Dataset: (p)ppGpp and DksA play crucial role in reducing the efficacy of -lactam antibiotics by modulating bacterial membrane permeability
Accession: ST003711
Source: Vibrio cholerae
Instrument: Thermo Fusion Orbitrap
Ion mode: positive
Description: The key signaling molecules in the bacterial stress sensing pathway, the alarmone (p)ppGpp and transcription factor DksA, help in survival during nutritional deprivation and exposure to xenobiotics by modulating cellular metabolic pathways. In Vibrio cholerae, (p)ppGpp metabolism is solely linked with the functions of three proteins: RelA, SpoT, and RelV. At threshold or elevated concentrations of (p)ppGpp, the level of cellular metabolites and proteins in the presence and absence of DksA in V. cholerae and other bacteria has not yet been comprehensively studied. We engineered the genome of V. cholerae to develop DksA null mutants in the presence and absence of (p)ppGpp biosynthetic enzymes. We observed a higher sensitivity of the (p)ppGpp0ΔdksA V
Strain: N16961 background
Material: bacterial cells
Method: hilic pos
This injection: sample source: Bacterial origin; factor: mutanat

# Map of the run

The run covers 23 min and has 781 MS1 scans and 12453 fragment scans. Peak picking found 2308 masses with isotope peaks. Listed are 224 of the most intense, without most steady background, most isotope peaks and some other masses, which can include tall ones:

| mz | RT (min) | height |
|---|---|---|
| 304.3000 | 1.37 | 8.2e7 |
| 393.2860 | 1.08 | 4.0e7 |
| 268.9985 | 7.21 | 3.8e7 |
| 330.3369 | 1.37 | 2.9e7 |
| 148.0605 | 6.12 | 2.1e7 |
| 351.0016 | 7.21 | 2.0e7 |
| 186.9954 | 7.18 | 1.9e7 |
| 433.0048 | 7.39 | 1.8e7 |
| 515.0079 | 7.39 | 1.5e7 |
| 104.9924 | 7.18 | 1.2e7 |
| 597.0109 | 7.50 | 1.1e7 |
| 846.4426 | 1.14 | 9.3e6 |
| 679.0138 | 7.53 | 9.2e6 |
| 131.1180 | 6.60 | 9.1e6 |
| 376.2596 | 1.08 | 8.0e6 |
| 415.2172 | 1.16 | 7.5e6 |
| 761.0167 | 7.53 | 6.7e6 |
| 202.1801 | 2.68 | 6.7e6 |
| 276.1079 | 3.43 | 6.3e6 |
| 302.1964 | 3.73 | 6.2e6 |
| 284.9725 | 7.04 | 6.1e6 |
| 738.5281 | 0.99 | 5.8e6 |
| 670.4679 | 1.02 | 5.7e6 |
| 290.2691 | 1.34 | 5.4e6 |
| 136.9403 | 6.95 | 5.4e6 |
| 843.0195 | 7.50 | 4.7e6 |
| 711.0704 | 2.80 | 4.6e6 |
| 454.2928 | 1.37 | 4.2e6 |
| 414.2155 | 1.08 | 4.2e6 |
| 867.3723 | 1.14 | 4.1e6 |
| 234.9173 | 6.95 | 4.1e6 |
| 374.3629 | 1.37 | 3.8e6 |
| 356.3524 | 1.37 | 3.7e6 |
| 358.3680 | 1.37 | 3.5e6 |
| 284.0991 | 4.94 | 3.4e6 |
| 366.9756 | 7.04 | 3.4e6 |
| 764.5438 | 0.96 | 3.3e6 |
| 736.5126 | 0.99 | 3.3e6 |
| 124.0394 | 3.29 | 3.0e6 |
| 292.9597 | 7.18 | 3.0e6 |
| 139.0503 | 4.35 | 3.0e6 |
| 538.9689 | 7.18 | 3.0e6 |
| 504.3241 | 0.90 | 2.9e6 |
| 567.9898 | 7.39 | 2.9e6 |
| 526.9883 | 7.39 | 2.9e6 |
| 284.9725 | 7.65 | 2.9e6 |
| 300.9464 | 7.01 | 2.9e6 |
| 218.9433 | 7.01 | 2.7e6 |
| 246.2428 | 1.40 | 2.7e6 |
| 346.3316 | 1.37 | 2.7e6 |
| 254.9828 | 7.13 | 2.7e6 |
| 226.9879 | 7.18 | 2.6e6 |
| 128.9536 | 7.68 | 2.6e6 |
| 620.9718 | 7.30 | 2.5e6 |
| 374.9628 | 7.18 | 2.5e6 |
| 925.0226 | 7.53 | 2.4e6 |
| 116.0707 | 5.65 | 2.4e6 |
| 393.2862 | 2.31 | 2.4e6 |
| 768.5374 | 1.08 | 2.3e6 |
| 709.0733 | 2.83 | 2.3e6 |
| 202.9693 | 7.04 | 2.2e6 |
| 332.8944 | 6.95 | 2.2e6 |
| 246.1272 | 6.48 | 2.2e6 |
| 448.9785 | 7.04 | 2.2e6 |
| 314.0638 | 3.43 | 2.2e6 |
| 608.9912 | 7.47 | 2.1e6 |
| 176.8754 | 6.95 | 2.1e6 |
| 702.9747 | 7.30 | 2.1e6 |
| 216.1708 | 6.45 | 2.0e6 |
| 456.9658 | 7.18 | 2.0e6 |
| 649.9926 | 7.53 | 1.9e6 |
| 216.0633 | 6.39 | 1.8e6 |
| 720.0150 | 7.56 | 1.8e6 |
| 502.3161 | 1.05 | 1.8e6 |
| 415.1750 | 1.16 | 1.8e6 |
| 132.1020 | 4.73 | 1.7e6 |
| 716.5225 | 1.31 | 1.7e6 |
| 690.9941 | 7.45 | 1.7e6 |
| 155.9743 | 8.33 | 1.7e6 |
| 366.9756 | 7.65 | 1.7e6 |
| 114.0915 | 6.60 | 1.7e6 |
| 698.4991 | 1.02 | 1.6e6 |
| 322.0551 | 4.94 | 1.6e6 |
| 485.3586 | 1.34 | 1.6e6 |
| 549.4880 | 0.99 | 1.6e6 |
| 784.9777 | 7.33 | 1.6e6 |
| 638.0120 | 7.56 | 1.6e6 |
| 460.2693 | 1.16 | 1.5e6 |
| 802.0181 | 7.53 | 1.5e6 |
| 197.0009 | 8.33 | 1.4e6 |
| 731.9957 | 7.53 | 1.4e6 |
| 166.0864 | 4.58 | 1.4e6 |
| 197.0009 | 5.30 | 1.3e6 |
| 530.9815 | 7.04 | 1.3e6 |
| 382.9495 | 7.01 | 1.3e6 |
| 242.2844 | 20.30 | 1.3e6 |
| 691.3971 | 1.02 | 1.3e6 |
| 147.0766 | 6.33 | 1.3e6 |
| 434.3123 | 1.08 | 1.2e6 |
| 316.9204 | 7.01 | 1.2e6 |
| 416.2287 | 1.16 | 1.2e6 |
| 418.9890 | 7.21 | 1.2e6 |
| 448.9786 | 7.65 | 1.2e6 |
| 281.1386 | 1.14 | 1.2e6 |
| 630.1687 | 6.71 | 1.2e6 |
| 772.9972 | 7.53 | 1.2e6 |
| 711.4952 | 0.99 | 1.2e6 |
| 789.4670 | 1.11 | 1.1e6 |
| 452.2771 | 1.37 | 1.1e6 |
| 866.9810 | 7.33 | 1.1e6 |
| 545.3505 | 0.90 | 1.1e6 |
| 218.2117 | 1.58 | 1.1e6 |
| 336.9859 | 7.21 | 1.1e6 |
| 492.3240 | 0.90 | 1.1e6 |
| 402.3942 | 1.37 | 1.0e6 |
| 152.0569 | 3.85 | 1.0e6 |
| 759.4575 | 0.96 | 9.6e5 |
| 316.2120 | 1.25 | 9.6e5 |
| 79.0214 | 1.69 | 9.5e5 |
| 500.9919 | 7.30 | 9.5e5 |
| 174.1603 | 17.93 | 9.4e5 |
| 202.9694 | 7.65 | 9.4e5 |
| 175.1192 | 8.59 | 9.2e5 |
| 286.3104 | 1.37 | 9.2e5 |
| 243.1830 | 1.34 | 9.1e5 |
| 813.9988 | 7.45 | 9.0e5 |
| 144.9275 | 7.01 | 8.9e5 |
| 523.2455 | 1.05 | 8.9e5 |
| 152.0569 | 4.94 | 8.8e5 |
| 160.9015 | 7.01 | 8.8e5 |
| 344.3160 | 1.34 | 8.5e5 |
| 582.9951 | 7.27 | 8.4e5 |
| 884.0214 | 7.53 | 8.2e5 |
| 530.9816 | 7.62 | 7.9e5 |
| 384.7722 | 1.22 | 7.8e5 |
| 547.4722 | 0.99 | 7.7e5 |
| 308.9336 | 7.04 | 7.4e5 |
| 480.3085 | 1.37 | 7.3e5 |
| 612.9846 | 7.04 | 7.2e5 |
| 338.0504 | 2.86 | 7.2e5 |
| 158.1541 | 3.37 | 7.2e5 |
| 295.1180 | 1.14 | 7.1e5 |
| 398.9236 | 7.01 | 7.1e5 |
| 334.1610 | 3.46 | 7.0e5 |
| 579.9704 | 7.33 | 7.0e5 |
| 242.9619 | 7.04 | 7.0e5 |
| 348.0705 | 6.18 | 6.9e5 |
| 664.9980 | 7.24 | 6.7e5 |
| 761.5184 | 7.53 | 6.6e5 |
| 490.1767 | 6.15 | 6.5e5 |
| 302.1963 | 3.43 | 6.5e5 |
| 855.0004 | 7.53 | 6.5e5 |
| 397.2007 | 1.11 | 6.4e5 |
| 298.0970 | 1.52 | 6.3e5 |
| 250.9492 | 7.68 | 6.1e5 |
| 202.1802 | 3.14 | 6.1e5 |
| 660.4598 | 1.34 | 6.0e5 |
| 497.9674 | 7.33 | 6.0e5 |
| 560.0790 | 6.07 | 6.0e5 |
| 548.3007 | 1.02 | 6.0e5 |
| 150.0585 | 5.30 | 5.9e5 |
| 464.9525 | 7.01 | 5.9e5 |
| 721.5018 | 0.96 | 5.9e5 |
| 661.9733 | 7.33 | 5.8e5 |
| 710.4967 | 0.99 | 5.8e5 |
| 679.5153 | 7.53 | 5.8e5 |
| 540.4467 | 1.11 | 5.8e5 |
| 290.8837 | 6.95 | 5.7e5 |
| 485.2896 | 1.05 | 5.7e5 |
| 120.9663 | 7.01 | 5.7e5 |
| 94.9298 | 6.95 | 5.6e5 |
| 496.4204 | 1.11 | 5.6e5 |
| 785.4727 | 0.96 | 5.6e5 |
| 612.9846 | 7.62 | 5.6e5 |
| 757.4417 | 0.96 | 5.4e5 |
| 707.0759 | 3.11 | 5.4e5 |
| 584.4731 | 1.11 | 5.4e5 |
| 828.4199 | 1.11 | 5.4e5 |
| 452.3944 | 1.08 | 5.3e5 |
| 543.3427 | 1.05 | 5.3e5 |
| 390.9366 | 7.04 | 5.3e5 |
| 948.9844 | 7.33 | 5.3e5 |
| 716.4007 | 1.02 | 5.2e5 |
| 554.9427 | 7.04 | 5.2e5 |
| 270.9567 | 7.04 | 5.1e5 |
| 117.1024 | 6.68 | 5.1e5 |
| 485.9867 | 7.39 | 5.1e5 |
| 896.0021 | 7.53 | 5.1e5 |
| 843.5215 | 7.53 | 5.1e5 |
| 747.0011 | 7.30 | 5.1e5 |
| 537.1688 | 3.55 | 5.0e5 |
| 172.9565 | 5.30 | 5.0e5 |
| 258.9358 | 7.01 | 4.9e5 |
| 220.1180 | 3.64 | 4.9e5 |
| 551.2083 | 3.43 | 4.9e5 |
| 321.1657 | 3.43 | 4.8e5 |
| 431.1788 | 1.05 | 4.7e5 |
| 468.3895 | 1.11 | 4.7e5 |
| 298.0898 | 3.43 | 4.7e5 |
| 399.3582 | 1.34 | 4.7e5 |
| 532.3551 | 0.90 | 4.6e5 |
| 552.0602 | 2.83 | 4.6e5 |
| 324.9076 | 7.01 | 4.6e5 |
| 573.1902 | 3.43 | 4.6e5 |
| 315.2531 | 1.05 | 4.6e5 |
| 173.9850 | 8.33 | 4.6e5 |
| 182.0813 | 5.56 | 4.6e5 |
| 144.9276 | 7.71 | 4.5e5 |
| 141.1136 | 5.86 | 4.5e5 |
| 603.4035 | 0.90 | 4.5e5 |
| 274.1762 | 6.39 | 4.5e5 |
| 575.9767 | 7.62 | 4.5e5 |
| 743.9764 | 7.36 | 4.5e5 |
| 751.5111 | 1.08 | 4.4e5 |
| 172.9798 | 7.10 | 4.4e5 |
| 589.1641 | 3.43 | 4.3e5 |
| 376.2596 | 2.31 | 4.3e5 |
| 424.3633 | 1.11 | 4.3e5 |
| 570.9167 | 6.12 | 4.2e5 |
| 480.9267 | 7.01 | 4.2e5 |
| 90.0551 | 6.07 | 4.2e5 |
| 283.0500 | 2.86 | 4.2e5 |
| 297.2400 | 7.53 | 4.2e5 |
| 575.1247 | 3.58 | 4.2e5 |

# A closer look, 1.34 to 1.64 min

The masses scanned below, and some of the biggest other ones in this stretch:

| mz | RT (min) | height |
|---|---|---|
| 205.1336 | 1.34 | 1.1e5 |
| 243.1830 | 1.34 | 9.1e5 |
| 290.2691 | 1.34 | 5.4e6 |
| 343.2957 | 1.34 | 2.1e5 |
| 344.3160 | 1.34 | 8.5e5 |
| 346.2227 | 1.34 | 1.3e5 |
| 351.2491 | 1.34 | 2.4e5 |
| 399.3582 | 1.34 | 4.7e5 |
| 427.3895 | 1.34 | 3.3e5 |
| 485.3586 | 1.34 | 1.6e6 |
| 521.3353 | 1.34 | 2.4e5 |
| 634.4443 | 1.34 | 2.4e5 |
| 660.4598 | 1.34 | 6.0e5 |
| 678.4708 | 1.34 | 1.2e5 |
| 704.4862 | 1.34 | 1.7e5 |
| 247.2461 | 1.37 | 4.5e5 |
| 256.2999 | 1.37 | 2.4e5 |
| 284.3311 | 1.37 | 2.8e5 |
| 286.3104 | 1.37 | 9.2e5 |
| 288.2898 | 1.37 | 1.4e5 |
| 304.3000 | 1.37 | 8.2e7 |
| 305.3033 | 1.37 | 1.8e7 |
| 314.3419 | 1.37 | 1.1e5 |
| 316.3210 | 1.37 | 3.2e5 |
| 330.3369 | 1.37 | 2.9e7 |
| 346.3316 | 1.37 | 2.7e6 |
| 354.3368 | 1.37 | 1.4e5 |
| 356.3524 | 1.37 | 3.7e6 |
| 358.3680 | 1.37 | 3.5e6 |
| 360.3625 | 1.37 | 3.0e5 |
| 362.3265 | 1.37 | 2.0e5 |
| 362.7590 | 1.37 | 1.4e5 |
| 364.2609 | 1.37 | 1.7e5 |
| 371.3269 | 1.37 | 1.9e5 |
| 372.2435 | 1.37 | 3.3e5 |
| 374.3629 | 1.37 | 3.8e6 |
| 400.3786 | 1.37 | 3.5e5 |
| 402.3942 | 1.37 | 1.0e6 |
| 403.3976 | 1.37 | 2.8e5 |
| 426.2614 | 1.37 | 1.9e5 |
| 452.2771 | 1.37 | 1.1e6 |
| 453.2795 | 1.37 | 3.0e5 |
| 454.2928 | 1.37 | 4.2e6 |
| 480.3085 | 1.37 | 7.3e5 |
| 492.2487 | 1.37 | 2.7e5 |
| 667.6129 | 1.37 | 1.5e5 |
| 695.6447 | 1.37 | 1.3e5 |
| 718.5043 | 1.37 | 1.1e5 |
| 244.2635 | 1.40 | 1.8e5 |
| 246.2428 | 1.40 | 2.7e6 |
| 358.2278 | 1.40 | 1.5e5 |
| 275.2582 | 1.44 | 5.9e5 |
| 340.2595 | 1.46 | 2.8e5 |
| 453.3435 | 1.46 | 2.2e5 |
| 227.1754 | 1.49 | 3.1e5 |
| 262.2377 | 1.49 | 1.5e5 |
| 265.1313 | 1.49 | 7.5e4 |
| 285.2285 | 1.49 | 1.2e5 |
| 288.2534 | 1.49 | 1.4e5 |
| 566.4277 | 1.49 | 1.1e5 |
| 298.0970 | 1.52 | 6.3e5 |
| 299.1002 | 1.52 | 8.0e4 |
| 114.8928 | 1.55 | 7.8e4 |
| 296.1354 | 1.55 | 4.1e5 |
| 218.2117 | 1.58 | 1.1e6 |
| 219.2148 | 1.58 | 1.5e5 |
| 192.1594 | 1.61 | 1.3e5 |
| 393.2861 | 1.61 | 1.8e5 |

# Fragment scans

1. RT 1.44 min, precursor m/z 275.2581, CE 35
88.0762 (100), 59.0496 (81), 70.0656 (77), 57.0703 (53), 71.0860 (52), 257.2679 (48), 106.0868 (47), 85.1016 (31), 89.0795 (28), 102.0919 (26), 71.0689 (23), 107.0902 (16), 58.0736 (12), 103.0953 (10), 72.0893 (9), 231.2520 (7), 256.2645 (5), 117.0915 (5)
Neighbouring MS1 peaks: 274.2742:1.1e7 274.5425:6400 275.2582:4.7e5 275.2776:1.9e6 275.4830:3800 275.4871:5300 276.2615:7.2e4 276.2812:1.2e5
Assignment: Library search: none. No formula scored well. The spectrum may be mixed.

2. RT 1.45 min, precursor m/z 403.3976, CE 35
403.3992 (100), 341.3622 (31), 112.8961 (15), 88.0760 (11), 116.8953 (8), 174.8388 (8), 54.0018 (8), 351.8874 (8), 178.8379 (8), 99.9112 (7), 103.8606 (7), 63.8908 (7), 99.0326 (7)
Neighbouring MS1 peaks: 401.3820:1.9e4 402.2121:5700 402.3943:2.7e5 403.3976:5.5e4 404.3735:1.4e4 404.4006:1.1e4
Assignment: Ion formula probably C24H52NO3+. What was isolated is the M+1 isotope of that ion.

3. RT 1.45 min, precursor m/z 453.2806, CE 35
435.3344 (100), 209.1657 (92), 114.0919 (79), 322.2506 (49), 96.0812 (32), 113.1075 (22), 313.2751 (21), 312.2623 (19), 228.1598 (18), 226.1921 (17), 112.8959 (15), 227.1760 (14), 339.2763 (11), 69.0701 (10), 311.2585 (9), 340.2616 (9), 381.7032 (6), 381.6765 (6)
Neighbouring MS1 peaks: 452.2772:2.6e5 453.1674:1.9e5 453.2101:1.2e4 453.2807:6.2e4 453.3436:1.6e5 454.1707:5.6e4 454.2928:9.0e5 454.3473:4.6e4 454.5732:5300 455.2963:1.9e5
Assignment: Ion formula probably C21H43NO7P+. What was isolated is the M+1 isotope of that ion. The spectrum may be mixed.

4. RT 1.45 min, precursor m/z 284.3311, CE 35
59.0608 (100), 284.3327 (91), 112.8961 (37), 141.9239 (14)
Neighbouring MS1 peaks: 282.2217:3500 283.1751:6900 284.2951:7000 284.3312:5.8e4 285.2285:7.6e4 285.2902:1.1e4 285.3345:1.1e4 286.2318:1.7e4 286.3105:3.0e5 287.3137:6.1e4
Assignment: Ion formula probably C19H42N+. Some main peaks are unassigned, so the spectrum may be mixed.

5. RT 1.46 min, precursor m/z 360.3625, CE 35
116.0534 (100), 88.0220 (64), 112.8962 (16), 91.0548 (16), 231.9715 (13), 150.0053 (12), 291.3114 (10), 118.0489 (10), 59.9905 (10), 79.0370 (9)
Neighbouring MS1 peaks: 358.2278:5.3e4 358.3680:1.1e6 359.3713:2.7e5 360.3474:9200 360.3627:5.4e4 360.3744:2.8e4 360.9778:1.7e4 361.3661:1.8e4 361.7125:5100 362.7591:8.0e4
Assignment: Ion formula C25H46N+; adduct and structure open. A better scan would help confirm this. Some main peaks are unassigned, so the spectrum may be mixed.

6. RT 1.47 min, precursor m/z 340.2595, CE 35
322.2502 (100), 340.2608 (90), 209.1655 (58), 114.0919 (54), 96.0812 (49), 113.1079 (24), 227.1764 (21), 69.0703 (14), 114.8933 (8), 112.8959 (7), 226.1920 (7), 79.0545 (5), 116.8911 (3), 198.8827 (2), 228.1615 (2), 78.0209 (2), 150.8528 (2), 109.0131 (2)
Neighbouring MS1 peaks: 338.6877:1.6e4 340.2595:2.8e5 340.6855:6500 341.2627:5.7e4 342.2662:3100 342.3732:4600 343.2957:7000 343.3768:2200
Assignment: Likely O=C1CCCCCNC(=O)CCCCCNC(=O)CCCCCN1 (C18H33N3O3, [M+H]+).
Chance of each structure for C18H33N3O3 [M+H]+:
O=C1CCCCCNC(=O)CCCCCNC(=O)CCCCCN1 (75%)
none of these (25%)
Annotated peaks:
m/z 69.0703 C5H9+
m/z 79.0545 C6H7+
m/z 96.0812 C6H10N+
m/z 113.1079 C6H13N2+
m/z 114.0919 C6H12NO+
m/z 209.1655 C12H21N2O+
m/z 226.1920 C12H24N3O+
m/z 227.1764 C12H23N2O2+
m/z 322.2502 C18H32N3O2+
m/z 340.2608 C18H34N3O3+ (precursor)

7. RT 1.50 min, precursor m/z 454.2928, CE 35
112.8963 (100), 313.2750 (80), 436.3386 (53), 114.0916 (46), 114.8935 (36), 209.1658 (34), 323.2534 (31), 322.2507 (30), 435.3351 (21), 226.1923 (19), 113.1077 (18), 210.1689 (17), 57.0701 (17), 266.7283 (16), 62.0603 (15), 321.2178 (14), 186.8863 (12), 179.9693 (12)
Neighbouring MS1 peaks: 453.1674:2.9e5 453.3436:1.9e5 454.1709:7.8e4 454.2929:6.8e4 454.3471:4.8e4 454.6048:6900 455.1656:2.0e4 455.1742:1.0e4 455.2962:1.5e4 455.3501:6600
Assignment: Ion formula C21H45NO7P+; adduct and structure open. The spectrum may be mixed.

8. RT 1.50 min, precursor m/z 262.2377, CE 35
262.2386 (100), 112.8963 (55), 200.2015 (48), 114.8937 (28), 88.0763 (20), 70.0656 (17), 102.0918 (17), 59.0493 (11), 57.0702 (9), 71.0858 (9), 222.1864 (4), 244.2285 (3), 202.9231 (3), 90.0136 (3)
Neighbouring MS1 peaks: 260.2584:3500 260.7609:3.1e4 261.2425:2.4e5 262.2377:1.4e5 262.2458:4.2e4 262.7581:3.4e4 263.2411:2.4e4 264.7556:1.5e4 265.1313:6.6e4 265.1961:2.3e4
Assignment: Ion formula C14H32NO3+; adduct and structure open.
Annotated peaks:
m/z 57.0702 C4H9+
m/z 59.0493 C3H7O+
m/z 70.0656 C4H8N+
m/z 71.0858 C5H11+
m/z 88.0763 C4H10NO+
m/z 102.0918 C5H12NO+
m/z 200.2015 C12H26NO+
m/z 244.2285 C14H30NO2+
m/z 262.2386 C14H32NO3+ (precursor)

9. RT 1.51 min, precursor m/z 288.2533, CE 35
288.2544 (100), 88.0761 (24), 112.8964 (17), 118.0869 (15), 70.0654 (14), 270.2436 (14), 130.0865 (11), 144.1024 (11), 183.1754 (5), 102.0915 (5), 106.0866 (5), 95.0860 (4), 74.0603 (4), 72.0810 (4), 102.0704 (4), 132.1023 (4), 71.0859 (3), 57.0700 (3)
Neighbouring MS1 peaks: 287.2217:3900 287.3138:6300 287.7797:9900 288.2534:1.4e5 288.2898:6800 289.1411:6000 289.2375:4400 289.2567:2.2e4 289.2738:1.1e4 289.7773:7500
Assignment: Likely formula C16H33NO3 ([M+H]+, ion C16H34NO3+).
Annotated peaks:
m/z 57.0700 C4H9+
m/z 70.0654 C4H8N+
m/z 71.0859 C5H11+
m/z 72.0810 C4H10N+
m/z 74.0603 C3H8NO+
m/z 88.0761 C4H10NO+
m/z 95.0860 C7H11+
m/z 102.0915 C5H12NO+
m/z 106.0866 C4H12NO2+
m/z 118.0869 C5H12NO2+
m/z 130.0865 C6H12NO2+
m/z 132.1023 C6H14NO2+
m/z 144.1024 C7H14NO2+
m/z 183.1754 C12H23O+
m/z 270.2436 C16H32NO2+
m/z 288.2544 C16H34NO3+ (precursor)

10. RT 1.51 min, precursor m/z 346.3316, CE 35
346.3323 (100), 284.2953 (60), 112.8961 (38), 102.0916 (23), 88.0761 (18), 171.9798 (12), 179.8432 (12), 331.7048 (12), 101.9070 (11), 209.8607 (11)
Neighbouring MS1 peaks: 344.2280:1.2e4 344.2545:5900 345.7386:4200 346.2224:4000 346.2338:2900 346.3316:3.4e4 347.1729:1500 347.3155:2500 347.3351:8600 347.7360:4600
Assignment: Ion formula probably C20H44NO3+. A better scan would help confirm this.
Annotated peaks:
m/z 88.0761 C4H10NO+
m/z 102.0916 C5H12NO+
m/z 284.2953 C18H38NO+
m/z 346.3323 C20H44NO3+ (precursor)

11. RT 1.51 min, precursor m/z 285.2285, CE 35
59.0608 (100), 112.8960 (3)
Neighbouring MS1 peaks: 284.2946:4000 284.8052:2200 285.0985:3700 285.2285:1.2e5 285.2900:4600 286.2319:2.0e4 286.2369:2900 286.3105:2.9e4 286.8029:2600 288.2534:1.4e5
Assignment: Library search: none. Ranked ion formulas (unconfirmed): C14H29N4O2+, score 0.62. The first would be C14H28N4O2 as [M+H]+.

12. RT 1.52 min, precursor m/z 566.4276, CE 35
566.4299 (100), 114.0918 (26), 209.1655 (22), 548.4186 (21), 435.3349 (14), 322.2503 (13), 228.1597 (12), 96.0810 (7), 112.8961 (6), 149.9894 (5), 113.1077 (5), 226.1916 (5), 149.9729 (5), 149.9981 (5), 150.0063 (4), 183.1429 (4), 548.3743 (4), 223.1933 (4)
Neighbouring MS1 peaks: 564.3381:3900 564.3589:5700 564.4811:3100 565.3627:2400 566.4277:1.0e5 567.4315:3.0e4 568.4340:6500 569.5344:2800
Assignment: [M+H]+ of C30H55N5O5; best candidate, uncertain: O=C1CCCCCNC(=O)CCCCCNC(=O)CCCCCNC(=O)CCCCCNC(=O)CCCCCN1.
Chance of each structure for C30H55N5O5 [M+H]+:
O=C1CCCCCNC(=O)CCCCCNC(=O)CCCCCNC(=O)CCCCCNC(=O)CCCCCN1 (55%)
none of these (45%)
Annotated peaks:
m/z 96.0810 C6H10N+
m/z 113.1077 C6H13N2+
m/z 114.0918 C6H12NO+
m/z 209.1655 C12H21N2O+
m/z 223.1933 C12H23N4+
m/z 226.1916 C12H24N3O+
m/z 228.1597 C12H22NO3+
m/z 322.2503 C18H32N3O2+
m/z 435.3349 C24H43N4O3+
m/z 548.4186 C30H54N5O4+
m/z 566.4299 C30H56N5O5+ (precursor)

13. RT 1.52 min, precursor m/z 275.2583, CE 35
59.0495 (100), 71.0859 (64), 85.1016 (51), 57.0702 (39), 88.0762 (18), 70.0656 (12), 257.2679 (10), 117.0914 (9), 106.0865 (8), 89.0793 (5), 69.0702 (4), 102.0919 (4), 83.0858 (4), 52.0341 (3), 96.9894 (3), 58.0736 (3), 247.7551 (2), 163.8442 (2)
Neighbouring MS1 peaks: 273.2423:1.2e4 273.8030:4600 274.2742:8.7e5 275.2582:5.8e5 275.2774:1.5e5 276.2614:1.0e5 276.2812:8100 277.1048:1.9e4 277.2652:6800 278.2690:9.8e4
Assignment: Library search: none. No formula scored well.

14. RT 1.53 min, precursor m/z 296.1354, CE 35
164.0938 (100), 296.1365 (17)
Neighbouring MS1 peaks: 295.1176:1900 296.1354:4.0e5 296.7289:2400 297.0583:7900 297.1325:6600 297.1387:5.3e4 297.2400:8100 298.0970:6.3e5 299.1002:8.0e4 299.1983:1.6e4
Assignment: Likely formula C12H17N5O4 ([M+H]+, ion C12H18N5O4+). A better scan would help confirm this.
Chance of each structure for C12H17N5O4 [M+H]+:
N6,N6-Dimethyladenosine, CN(C)c1ncnc2c1ncn2C1OC(CO)C(O)C1O (35%)
n6-ethyladenosine, CCNc1ncnc2c1ncn2C1OC(CO)C(O)C1O (4%)
none of these (61%)
Annotated peaks:
m/z 164.0938 C7H10N5+
m/z 296.1365 C12H18N5O4+ (precursor)

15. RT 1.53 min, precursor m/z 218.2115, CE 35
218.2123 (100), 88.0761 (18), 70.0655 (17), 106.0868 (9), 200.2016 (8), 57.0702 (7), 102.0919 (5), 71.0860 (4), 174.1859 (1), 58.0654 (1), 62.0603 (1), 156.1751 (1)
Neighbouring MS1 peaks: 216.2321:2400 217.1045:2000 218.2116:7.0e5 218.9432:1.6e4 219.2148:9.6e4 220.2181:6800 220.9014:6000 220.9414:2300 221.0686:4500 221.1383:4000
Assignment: [M+H]+ of C12H27NO2; best candidate, uncertain: 2-[2-hydroxyethyl(octyl)amino]ethanol, CCCCCCCCN(CCO)CCO. Likely class: Organonitrogen compounds.
Chance of each structure:
2-[2-hydroxyethyl(octyl)amino]ethanol, CCCCCCCCN(CCO)CCO as [M+H]+ (60%)
Dodecanoic acid, CCCCCCCCCCCC(=O)O as [M+NH4]+ (7%)
none of these (33%)
Annotated peaks:
m/z 57.0702 C4H9+
m/z 70.0655 C4H8N+
m/z 71.0860 C5H11+
m/z 88.0761 C4H10NO+
m/z 102.0919 C5H12NO+
m/z 106.0868 C4H12NO2+
m/z 174.1859 C10H24NO+
m/z 200.2016 C12H26NO+
m/z 218.2123 C12H28NO2+ (precursor)

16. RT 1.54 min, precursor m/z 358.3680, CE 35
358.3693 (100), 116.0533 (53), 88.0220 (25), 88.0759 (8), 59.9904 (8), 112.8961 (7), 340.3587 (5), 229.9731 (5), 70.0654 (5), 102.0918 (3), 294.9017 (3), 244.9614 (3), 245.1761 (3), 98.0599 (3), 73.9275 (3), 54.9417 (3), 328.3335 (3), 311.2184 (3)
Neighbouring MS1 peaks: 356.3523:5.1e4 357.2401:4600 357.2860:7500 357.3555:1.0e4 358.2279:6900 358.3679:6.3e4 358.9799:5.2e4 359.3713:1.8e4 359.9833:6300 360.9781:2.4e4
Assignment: Ion formula C22H48NO2+; adduct and structure open.

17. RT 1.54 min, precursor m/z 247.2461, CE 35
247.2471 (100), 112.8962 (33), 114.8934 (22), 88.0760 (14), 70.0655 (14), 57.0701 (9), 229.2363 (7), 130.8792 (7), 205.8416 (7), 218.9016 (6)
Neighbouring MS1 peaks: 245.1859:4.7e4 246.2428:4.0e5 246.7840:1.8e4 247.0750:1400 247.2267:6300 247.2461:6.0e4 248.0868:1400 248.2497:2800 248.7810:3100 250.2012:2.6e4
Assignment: Ion formula C14H32NO2+; adduct and structure open. What was isolated is the M+1 isotope of that ion.

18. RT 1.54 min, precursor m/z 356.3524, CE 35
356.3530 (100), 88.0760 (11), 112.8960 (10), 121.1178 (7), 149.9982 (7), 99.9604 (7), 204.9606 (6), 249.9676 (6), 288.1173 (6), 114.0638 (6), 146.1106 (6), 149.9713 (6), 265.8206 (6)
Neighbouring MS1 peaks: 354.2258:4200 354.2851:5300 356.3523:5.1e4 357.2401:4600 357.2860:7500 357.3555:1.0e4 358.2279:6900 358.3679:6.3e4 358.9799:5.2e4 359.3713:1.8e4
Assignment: Ion formula probably C22H46NO2+.

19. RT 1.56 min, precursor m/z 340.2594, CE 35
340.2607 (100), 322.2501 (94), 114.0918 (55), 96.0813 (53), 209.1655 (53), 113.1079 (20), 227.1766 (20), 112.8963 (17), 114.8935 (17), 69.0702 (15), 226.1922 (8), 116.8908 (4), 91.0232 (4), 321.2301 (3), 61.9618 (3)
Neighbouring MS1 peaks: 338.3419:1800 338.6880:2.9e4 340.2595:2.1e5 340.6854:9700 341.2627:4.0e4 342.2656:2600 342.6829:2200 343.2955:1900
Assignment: Likely O=C1CCCCCNC(=O)CCCCCNC(=O)CCCCCN1 (C18H33N3O3, [M+H]+).
Chance of each structure for C18H33N3O3 [M+H]+:
O=C1CCCCCNC(=O)CCCCCNC(=O)CCCCCN1 (74%)
none of these (26%)
Annotated peaks:
m/z 69.0702 C5H9+
m/z 96.0813 C6H10N+
m/z 113.1079 C6H13N2+
m/z 114.0918 C6H12NO+
m/z 209.1655 C12H21N2O+
m/z 226.1922 C12H24N3O+
m/z 227.1766 C12H23N2O2+
m/z 322.2501 C18H32N3O2+
m/z 340.2607 C18H34N3O3+ (precursor)

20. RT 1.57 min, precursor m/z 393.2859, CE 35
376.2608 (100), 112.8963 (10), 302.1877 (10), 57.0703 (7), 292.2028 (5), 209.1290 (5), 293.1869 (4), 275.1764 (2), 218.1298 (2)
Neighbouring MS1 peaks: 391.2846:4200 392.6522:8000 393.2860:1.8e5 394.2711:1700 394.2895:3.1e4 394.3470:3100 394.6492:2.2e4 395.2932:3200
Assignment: Tentatively CC(C)(C)C(=O)Nc1cc(NC(=O)C(C)(C)C)cc(NC(=O)C(C)(C)C)c1 or a related isomer (C21H33N3O3, [M+NH4]+). Likely class: Benzene and substituted derivatives.
Chance of each structure for C21H33N3O3 [M+NH4]+:
CC(C)(C)C(=O)Nc1cc(NC(=O)C(C)(C)C)cc(NC(=O)C(C)(C)C)c1 (36%)
none of these (64%)
Annotated peaks:
m/z 57.0703 C4H9+
m/z 209.1290 C11H17N2O2+
m/z 292.2028 C16H26N3O2+
m/z 293.1869 C16H25N2O3+
m/z 376.2608 C21H34N3O3+

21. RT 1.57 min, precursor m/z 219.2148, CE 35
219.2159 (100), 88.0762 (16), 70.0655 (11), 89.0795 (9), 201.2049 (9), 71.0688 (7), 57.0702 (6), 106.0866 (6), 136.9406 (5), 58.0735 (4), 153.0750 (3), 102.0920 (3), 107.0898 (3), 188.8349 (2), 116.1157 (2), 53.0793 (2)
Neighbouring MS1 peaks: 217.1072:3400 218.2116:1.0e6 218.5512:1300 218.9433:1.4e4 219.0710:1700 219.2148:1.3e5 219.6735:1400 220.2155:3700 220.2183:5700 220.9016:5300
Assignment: Ion formula C12H28NO2+; adduct and structure open. What was isolated is the M+1 isotope of that ion.

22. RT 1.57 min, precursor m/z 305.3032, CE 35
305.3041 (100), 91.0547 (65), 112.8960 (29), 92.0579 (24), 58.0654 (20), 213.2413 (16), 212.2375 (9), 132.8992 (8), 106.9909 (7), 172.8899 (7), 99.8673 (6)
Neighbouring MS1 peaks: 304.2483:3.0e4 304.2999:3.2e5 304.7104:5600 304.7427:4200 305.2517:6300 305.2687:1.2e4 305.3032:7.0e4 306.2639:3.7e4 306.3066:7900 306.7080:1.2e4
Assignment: Tentatively Benzododecinium, CCCCCCCCCCCC[N+](C)(C)Cc1ccccc1 or a related isomer (C21H38N, [M]+). What was isolated is the M+1 isotope of that ion.

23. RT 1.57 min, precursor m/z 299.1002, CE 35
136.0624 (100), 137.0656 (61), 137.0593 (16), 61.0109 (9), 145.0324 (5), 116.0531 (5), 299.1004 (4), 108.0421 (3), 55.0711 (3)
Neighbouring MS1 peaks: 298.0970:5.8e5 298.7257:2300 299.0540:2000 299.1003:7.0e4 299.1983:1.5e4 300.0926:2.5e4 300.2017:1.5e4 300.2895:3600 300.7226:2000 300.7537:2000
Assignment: Tentatively 5'-methylthioadenosine, CSCC1OC(n2cnc3c(N)ncnc32)C(O)C1O or a related isomer (C11H15N5O3S, [M+H]+). What was isolated is the M+1 isotope of that ion.

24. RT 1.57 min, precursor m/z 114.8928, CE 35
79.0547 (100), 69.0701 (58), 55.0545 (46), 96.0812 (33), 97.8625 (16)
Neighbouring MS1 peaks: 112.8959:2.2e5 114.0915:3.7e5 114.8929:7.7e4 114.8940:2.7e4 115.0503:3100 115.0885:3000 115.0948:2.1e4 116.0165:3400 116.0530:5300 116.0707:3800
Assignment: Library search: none. No formula scored well.

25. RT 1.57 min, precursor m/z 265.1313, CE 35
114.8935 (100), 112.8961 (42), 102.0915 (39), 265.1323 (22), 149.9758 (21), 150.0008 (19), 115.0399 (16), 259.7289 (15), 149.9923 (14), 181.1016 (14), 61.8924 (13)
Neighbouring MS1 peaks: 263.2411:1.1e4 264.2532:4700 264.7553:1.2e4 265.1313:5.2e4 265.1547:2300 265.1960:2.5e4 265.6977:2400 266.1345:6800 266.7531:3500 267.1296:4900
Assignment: Ion formula C12H22KN2O2+; adduct and structure open. Another ion of the same compound would help confirm this. Some main peaks are unassigned, so the spectrum may be mixed.

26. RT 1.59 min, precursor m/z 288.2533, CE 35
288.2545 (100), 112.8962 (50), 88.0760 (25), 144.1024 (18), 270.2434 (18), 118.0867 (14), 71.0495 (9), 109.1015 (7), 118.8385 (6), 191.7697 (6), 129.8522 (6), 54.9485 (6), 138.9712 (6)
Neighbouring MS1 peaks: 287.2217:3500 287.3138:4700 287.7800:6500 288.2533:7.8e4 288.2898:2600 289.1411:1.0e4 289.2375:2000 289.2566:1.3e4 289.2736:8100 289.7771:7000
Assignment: Likely formula C16H33NO3 ([M+H]+, ion C16H34NO3+).
Chance of each structure for C16H33NO3 [M+H]+:
Lauryl diethanolamide, CCCCCCCCCCCC(=O)N(CCO)CCO (16%)
none of these (84%)
Annotated peaks:
m/z 71.0495 C4H7O+
m/z 88.0760 C4H10NO+
m/z 109.1015 C8H13+
m/z 118.0867 C5H12NO2+
m/z 144.1024 C7H14NO2+
m/z 270.2434 C16H32NO2+
m/z 288.2545 C16H34NO3+ (precursor)

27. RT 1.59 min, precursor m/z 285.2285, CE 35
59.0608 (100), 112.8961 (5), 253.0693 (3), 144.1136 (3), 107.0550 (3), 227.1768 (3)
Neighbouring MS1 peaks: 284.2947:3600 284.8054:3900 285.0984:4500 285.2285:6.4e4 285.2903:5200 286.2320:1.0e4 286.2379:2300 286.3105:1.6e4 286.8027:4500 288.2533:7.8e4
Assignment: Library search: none. Ranked ion formulas (unconfirmed): C14H29N4O2+, score 0.74. The first would be C14H28N4O2 as [M+H]+.

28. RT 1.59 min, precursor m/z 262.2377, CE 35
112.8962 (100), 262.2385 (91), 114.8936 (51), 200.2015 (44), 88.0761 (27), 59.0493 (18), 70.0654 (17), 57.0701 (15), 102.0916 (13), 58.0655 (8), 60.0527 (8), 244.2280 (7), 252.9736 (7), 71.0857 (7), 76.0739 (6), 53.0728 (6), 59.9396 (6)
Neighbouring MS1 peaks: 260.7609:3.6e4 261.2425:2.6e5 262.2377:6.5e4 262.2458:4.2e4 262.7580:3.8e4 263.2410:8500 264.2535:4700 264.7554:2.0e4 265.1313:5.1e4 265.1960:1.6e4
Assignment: Ion formula C14H32NO3+; adduct and structure open. The spectrum may be mixed.

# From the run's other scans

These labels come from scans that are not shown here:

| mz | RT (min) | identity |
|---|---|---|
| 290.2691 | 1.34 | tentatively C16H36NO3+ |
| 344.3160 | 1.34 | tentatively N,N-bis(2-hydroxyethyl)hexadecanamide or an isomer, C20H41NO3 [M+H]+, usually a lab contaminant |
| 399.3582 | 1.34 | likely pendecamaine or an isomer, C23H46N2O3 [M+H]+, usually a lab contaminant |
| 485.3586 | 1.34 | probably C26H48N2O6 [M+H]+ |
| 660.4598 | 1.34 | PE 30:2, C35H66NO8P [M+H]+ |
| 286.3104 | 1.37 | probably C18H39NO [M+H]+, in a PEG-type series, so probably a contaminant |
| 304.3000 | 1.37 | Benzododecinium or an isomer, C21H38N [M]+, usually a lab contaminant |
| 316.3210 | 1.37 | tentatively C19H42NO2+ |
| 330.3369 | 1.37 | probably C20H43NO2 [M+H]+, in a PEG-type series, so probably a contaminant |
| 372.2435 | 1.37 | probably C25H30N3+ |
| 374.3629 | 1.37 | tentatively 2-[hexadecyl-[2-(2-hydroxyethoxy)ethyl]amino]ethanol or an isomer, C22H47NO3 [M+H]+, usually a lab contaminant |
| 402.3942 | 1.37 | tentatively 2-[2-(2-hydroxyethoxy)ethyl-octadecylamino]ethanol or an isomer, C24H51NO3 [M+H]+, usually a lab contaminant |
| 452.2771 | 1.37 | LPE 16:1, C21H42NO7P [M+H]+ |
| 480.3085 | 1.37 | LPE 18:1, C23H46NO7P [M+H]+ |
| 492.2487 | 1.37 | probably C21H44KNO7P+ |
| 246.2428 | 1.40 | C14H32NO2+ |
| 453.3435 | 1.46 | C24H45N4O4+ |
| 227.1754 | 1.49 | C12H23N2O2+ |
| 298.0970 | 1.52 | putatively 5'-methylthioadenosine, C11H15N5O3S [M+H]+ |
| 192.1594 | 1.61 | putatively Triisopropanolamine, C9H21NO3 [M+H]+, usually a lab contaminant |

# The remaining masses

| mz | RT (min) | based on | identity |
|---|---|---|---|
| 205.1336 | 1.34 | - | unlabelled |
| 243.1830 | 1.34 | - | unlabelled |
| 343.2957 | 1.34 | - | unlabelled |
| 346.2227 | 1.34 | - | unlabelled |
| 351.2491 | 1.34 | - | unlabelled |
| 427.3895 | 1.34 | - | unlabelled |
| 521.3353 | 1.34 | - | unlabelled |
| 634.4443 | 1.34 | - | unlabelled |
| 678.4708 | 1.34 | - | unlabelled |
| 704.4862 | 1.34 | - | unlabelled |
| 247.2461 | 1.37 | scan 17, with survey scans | probably an isotope peak of 246.2428 |
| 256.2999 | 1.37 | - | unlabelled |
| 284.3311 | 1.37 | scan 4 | tentatively C19H42N+ (the spectrum may be mixed) |
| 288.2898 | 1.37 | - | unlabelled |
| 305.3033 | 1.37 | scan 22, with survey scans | probably an isotope peak of 304.3000 |
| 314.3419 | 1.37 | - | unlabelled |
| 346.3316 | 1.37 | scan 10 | tentatively C20H44NO3+ |
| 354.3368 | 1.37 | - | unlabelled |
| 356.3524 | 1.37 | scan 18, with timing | probably [M+H-H2O]+ of the molecule that gives 374.3629 (C22H47NO3), usually a lab contaminant |
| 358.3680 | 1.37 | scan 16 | probably C22H48NO2+ |
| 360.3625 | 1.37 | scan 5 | probably C25H46N+ (the spectrum may be mixed) |
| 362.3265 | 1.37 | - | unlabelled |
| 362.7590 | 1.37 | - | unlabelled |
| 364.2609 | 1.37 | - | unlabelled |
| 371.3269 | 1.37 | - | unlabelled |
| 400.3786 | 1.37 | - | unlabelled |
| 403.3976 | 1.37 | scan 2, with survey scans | probably an isotope peak of 402.3942 |
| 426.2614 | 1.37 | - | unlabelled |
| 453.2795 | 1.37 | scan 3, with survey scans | probably an isotope peak of 452.2771 |
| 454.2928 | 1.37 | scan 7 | probably C21H45NO7P+ (the spectrum may be mixed) |
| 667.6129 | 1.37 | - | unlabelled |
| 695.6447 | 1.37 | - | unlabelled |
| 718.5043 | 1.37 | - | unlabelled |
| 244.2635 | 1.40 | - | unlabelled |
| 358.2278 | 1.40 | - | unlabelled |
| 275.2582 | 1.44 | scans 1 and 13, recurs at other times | unlabelled (perhaps background, or a peak's tail) |
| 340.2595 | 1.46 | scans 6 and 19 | likely O=C1CCCCCNC(=O)CCCCCNC(=O)CCCCCN1, C18H33N3O3 [M+H]+, usually a lab contaminant |
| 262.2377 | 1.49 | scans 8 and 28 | C14H32NO3+ |
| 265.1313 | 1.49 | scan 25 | probably C12H22KN2O2+ (the spectrum may be mixed) |
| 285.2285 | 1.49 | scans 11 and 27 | unlabelled |
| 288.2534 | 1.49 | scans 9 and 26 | probably C16H33NO3 [M+H]+ |
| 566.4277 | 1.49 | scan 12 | tentatively O=C1CCCCCNC(=O)CCCCCNC(=O)CCCCCNC(=O)CCCCCNC(=O)CCCCCN1, C30H55N5O5 [M+H]+, usually a lab contaminant |
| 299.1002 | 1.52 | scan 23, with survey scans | probably an isotope peak of 298.0970 |
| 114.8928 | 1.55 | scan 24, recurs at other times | unlabelled (perhaps background, or a peak's tail) |
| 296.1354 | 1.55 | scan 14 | probably C12H17N5O4 [M+H]+ |
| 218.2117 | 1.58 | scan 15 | tentatively 2-[2-hydroxyethyl(octyl)amino]ethanol, C12H27NO2 [M+H]+, usually a lab contaminant |
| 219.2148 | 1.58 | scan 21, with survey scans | probably an isotope peak of 218.2117 |
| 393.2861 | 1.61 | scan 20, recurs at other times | tentatively CC(C)(C)C(=O)Nc1cc(NC(=O)C(C)(C)C)cc(NC(=O)C(C)(C)C)c1 or an isomer, C21H33N3O3 [M+NH4]+, usually a lab contaminant (perhaps background, or a peak's tail) |

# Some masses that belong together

- At 1.37 min, 2 masses probably come from one molecule, tentatively 2-[hexadecyl-[2-(2-hydroxyethoxy)ethyl]amino]ethanol or an isomer (C22H47NO3), usually a lab contaminant: 374.3629 [M+H]+ and 356.3524 [M+H-H2O]+.